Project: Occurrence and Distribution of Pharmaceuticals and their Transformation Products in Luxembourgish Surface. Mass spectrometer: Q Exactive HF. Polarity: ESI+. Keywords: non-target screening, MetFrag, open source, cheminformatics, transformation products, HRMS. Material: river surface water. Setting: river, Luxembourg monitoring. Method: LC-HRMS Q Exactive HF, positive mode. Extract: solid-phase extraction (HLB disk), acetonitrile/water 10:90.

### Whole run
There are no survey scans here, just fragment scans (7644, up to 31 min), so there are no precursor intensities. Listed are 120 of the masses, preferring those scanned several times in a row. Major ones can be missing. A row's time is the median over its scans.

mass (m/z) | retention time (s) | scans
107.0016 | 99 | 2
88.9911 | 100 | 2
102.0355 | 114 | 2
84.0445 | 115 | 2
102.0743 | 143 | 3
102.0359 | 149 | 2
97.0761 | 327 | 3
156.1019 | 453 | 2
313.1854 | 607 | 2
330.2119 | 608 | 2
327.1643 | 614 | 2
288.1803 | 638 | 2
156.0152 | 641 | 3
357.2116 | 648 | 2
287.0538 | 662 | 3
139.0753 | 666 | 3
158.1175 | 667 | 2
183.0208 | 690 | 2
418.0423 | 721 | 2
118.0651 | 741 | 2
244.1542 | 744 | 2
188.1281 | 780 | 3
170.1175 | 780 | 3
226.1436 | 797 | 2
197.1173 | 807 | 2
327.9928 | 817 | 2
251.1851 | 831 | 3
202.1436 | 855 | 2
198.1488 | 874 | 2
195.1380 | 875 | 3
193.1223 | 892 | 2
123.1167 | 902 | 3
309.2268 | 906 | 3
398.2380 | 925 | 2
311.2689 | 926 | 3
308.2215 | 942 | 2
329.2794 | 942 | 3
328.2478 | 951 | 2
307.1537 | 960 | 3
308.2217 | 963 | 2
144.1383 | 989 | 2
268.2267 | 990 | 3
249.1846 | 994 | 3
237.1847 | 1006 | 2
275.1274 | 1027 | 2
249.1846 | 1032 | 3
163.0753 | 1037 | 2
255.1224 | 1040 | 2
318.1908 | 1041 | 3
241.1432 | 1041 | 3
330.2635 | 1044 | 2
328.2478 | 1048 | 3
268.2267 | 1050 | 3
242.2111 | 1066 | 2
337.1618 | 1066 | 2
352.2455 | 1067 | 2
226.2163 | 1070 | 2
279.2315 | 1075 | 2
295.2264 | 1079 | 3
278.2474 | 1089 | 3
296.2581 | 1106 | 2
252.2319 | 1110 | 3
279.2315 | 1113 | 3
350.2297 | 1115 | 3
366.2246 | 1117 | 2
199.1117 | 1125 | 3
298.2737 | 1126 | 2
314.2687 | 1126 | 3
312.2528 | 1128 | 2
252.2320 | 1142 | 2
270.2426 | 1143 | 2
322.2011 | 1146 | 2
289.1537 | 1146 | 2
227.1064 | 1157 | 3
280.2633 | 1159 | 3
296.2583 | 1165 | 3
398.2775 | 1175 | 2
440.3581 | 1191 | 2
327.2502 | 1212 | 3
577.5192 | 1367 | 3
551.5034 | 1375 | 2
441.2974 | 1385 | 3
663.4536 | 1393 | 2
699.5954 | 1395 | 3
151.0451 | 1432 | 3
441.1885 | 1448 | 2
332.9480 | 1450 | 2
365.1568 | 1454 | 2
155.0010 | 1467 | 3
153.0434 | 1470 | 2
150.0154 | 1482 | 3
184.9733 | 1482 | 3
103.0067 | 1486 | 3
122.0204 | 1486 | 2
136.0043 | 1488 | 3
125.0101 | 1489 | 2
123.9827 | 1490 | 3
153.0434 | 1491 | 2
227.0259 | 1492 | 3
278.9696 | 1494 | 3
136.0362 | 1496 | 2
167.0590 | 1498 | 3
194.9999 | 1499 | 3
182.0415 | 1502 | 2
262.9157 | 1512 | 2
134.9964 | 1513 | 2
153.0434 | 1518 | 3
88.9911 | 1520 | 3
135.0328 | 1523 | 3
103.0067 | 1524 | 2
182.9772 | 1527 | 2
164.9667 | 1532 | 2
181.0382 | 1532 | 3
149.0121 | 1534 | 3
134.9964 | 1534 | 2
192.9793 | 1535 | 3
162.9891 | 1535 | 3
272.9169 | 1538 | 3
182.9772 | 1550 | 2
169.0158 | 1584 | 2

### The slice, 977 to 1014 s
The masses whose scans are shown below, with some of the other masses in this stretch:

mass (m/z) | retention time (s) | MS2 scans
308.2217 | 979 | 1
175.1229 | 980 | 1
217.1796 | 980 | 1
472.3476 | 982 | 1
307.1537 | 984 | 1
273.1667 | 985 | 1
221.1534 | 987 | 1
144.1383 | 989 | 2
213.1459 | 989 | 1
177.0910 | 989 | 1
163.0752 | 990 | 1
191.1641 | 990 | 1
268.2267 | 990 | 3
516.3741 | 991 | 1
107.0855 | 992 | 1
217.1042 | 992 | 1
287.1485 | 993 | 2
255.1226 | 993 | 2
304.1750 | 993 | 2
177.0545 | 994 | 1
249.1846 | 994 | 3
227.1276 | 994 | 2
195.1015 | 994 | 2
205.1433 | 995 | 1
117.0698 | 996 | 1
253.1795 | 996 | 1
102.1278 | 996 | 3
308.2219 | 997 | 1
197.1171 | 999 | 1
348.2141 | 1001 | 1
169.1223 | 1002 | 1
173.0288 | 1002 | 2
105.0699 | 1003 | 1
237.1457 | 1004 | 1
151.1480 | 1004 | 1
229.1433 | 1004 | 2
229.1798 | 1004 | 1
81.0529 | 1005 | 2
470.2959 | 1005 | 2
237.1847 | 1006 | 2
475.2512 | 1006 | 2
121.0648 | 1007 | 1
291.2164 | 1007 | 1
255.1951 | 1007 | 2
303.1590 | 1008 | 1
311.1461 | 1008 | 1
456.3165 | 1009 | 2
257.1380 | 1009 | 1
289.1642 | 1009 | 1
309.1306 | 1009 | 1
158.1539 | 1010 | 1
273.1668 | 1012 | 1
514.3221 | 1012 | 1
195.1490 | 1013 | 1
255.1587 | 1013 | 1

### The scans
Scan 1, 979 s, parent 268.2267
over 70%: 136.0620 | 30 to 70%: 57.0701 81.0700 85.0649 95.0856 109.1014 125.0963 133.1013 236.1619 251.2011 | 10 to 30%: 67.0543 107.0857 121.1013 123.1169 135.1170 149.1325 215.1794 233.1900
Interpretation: Best ion formula, uncertain: C16H30NO2+.
Assigned peaks: m/z 57.0701 C4H9+; m/z 67.0543 C5H7+; m/z 81.0700 C6H9+; m/z 85.0649 C5H9O+; m/z 95.0856 C7H11+; m/z 107.0857 C8H11+; m/z 109.1014 C8H13+; m/z 121.1013 C9H13+; m/z 123.1169 C9H15+; m/z 125.0963 C8H13O+; m/z 133.1013 C10H13+; m/z 135.1170 C10H15+; m/z 149.1325 C11H17+; m/z 215.1794 C16H23+ (loss of 2 H2O + NH3); m/z 233.1900 C16H25O+ (loss of H2O + NH3); m/z 251.2011 C16H27O2+ (loss of NH3)

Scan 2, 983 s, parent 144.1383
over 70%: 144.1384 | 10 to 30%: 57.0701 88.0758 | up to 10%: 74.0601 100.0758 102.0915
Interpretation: Likely formula C8H17NO ([M+H]+, ion C8H18NO+). This scan alone may not settle the call.
Assigned peaks: m/z 57.0701 C4H9+ (loss of C4H9NO); m/z 74.0601 C3H8NO+ (loss of C5H10); m/z 88.0758 C4H10NO+ (loss of C4H8); m/z 100.0758 C5H10NO+ (loss of C3H8); m/z 102.0915 C5H12NO+ (loss of C3H6); m/z 144.1384 C8H18NO+ (precursor)
Candidates for C8H17NO [M+H]+, with the chance of each: Octanamide, CCCCCCCC(N)=O 44%; something else 56%

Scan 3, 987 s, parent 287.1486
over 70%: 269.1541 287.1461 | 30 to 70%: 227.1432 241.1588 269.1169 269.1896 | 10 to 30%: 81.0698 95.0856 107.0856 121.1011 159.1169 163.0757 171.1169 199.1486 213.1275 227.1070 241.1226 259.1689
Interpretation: Best ion formula, uncertain: C14H23O6+. The call may need more than this one scan.

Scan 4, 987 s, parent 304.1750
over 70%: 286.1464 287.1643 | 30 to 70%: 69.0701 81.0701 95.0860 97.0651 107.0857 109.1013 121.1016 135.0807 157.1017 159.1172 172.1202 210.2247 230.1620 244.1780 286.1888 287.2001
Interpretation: Best ion formula, uncertain: C14H26NO6+. This scan alone may not settle the call.

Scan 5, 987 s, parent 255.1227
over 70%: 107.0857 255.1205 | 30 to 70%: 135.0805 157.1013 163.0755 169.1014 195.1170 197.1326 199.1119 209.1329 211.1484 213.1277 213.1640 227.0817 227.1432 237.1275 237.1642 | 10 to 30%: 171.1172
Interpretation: Best ion formula, uncertain: C13H19O5+. This scan alone may not settle the call.

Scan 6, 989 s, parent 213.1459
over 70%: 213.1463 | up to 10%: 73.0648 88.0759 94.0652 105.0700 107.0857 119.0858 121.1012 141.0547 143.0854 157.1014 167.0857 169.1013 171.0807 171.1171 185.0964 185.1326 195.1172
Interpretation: Best ion formula, uncertain: C10H22NaO3+. This ion alone may not settle the call.

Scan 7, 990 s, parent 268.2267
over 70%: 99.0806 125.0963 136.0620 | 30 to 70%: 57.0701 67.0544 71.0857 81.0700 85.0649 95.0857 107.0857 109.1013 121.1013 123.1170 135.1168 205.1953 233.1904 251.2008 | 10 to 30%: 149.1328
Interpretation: Ion formula C16H30NO2+; adduct and structure open.
Assigned peaks: m/z 57.0701 C4H9+; m/z 67.0544 C5H7+; m/z 71.0857 C5H11+; m/z 81.0700 C6H9+; m/z 85.0649 C5H9O+; m/z 95.0857 C7H11+; m/z 99.0806 C6H11O+; m/z 107.0857 C8H11+; m/z 109.1013 C8H13+; m/z 121.1013 C9H13+; m/z 123.1170 C9H15+; m/z 125.0963 C8H13O+; m/z 135.1168 C10H15+; m/z 149.1328 C11H17+; m/z 205.1953 C15H25+ (loss of CH5NO2); m/z 233.1904 C16H25O+ (loss of H2O + NH3); m/z 251.2008 C16H27O2+ (loss of NH3)

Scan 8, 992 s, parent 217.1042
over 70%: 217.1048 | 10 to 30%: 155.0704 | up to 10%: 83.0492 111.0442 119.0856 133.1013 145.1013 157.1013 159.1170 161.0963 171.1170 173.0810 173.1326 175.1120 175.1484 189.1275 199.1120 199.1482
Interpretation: By mass alone: 171.1170 C13H15+, 159.1170 C12H15+, 157.1013 C12H13+, 145.1013 C11H13+, 133.1013 C10H13+, 119.0856 C9H11+. No formula scored well. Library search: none.

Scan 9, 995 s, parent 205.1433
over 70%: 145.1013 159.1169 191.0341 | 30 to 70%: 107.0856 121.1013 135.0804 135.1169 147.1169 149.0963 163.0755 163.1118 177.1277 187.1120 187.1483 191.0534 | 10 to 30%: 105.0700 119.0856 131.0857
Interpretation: Best ion formula, uncertain: C10H21O4+. The call may need more than this one scan.

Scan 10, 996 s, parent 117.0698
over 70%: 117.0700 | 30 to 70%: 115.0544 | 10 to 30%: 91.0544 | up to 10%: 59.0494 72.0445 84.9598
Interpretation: Ion formula C9H9+; adduct and structure open.

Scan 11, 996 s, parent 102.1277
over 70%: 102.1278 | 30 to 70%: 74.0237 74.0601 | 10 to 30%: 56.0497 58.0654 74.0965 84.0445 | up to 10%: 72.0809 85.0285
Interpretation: Likely formula C6H15N ([M+H]+, ion C6H16N+).

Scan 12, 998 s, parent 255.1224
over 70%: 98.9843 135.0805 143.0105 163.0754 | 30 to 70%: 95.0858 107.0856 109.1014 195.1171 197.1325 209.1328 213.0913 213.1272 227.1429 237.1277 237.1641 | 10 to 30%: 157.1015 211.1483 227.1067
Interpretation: Best ion formula, uncertain: C13H19O5+. This scan alone may not settle the call.

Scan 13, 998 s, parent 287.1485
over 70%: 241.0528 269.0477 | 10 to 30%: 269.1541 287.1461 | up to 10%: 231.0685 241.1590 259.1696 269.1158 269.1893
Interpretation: Best ion formula, uncertain: C14H23O6+. The call may need more than this one scan. Much of the strong signal is not assigned to this ion.

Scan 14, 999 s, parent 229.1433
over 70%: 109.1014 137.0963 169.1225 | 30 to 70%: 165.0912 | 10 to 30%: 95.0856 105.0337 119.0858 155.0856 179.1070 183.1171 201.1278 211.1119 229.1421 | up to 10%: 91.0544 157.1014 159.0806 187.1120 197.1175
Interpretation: Likely formula C12H20O4 ([M+H]+, ion C12H21O4+).
Assigned peaks: m/z 91.0544 C7H7+; m/z 95.0856 C7H11+; m/z 105.0337 C7H5O+; m/z 109.1014 C8H13+; m/z 119.0858 C9H11+; m/z 137.0963 C9H13O+ (loss of C3H8O3); m/z 157.1014 C12H13+; m/z 159.0806 C11H11O+; m/z 165.0912 C10H13O2+; m/z 169.1225 C10H17O2+ (loss of C2H4O2); m/z 179.1070 C11H15O2+; m/z 197.1175 C11H17O3+ (loss of CH4O); m/z 229.1421 C12H21O4+ (precursor)
Candidates for C12H20O4 [M+H]+, with the chance of each: COC(=O)C1CCC(C)(C(=O)OC)C1(C)C 7%; 1,10-dimethyl ester-2-decenedioic acid, COC(=O)C=CCCCCCCC(=O)OC 5%; something else 88%

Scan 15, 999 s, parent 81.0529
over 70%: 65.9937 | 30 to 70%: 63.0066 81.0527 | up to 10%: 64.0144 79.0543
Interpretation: Best ion formula, uncertain: C5H6N+. What was isolated is the M+1 isotope of that ion.

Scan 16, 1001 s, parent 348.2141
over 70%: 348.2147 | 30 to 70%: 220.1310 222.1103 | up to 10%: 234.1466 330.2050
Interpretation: Best ion formula, uncertain: C18H31NNaO4+. This ion alone may not settle the call.
Assigned peaks: m/z 220.1310 C11H19NNaO2+; m/z 222.1103 C10H17NNaO3+; m/z 234.1466 C12H21NNaO2+; m/z 330.2050 C18H29NNaO3+ (loss of H2O); m/z 348.2147 C18H31NNaO4+ (precursor)

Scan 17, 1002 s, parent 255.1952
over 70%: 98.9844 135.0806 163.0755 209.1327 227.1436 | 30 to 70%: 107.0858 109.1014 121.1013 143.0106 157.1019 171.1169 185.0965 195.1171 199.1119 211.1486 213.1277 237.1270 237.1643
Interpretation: Likely formula C15H26O3 ([M+H]+, ion C15H27O3+).

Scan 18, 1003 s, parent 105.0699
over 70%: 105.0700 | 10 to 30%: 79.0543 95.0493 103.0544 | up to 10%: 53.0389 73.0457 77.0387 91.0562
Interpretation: Ion formula C8H9+; adduct and structure open.

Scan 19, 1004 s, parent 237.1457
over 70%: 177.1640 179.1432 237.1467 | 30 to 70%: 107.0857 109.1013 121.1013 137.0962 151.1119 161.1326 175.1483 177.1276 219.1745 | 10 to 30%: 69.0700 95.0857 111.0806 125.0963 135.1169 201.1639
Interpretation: Best ion formula, uncertain: C12H22NaO3+. This ion alone may not settle the call.
Assigned peaks: m/z 69.0700 C5H9+; m/z 95.0857 C7H11+; m/z 107.0857 C8H11+; m/z 109.1013 C8H13+; m/z 111.0806 C7H11O+; m/z 121.1013 C9H13+; m/z 125.0963 C8H13O+; m/z 135.1169 C10H15+; m/z 137.0962 C9H13O+; m/z 151.1119 C10H15O+; m/z 161.1326 C12H17+; m/z 177.1276 C12H17O+; m/z 179.1432 C12H19O+; m/z 237.1467 C12H22NaO3+ (precursor)

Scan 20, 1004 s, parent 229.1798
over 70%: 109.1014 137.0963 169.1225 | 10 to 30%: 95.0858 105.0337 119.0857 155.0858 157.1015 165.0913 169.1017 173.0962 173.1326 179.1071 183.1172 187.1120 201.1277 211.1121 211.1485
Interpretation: Best ion formula, uncertain: C13H25O3+.

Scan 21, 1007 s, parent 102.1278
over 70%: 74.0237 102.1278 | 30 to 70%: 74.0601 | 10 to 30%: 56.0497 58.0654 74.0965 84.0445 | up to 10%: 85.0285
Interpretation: Likely formula C6H15N ([M+H]+, ion C6H16N+).

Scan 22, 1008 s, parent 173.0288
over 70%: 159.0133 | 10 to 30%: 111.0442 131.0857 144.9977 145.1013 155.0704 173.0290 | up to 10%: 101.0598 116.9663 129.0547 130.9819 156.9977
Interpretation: Precursor loses C2H4 to 144.9977. By mass alone: 111.0442 C6H7O2+, 101.0598 C5H9O2+. No formula scored well. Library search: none.

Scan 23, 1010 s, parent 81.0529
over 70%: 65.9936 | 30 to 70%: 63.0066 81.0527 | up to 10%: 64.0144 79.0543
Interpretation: Best ion formula, uncertain: C5H6N+. What was isolated is the M+1 isotope of that ion.

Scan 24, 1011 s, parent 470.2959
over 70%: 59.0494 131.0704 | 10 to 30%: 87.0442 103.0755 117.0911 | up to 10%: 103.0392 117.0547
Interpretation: Likely formula C21H40O10 ([M+NH4]+, ion C21H44NO10+).
Assigned peaks: m/z 59.0494 C3H7O+; m/z 87.0442 C4H7O2+; m/z 103.0392 C4H7O3+; m/z 103.0755 C5H11O2+; m/z 117.0547 C5H9O3+; m/z 117.0911 C6H13O2+; m/z 131.0704 C6H11O3+

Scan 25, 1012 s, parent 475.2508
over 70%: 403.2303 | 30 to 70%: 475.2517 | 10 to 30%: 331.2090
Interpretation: Comes out with scan 24, and together they fit one molecule, C21H40O10, as [M+NH4]+ there and [M+Na]+ here. That would make the ion C21H40NaO10+.
Assigned peaks: m/z 331.2090 C15H32NaO6+; m/z 403.2303 C18H36NaO8+ (loss of C3H4O2); m/z 475.2517 C21H40NaO10+ (precursor)

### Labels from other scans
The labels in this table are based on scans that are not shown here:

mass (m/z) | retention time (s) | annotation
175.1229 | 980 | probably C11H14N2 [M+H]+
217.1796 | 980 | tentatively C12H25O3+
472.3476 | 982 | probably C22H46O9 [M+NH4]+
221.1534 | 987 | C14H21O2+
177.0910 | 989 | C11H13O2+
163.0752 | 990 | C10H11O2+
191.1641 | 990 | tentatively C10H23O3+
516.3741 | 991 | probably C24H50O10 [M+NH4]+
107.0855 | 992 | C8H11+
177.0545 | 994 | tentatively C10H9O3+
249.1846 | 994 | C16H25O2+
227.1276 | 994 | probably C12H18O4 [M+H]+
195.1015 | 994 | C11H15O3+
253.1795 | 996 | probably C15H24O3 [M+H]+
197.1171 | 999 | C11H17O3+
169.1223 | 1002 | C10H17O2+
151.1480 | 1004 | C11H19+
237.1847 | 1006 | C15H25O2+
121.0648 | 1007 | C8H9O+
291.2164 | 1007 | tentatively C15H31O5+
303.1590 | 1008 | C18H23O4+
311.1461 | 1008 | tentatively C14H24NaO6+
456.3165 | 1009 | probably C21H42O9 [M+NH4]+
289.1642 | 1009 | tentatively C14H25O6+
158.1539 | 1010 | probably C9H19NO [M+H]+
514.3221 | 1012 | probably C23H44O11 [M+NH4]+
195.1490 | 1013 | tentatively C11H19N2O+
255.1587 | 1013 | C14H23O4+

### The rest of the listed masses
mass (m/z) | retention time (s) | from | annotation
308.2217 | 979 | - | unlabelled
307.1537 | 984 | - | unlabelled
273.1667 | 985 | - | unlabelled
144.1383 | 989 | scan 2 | probably C8H17NO [M+H]+
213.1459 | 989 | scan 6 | tentatively C10H22NaO3+
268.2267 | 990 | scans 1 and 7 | tentatively C16H30NO2+
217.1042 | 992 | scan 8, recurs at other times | unlabelled (perhaps background, or a peak's tail)
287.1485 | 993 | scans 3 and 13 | tentatively C14H23O6+
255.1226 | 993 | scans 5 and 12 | tentatively C13H19O5+
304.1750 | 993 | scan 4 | tentatively C14H26NO6+
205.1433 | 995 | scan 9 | tentatively C10H21O4+
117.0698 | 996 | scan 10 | probably C9H9+
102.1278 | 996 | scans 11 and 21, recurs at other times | probably C6H15N [M+H]+ (perhaps background, or a peak's tail)
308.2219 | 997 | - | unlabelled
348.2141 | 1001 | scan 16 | tentatively C18H31NNaO4+
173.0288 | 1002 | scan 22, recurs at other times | unlabelled (perhaps background, or a peak's tail)
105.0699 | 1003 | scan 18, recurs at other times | probably C8H9+ (perhaps background, or a peak's tail)
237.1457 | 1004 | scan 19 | tentatively C12H22NaO3+
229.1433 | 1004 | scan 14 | probably C12H20O4 [M+H]+
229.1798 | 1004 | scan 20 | tentatively C13H25O3+
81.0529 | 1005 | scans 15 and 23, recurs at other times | perhaps an isotope peak of C5H6N+ (perhaps background, or a peak's tail)
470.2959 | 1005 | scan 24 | probably C21H40O10 [M+NH4]+
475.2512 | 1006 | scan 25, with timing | probably [M+Na]+ of the molecule that gives 470.2959 (C21H40O10)
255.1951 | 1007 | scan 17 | probably C15H26O3 [M+H]+
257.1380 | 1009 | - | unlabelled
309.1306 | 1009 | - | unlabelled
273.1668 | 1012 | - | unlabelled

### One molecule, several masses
- At 1005 s, 2 masses probably come from one molecule, C21H40O10: 470.2959 [M+NH4]+ and 475.2512 [M+Na]+.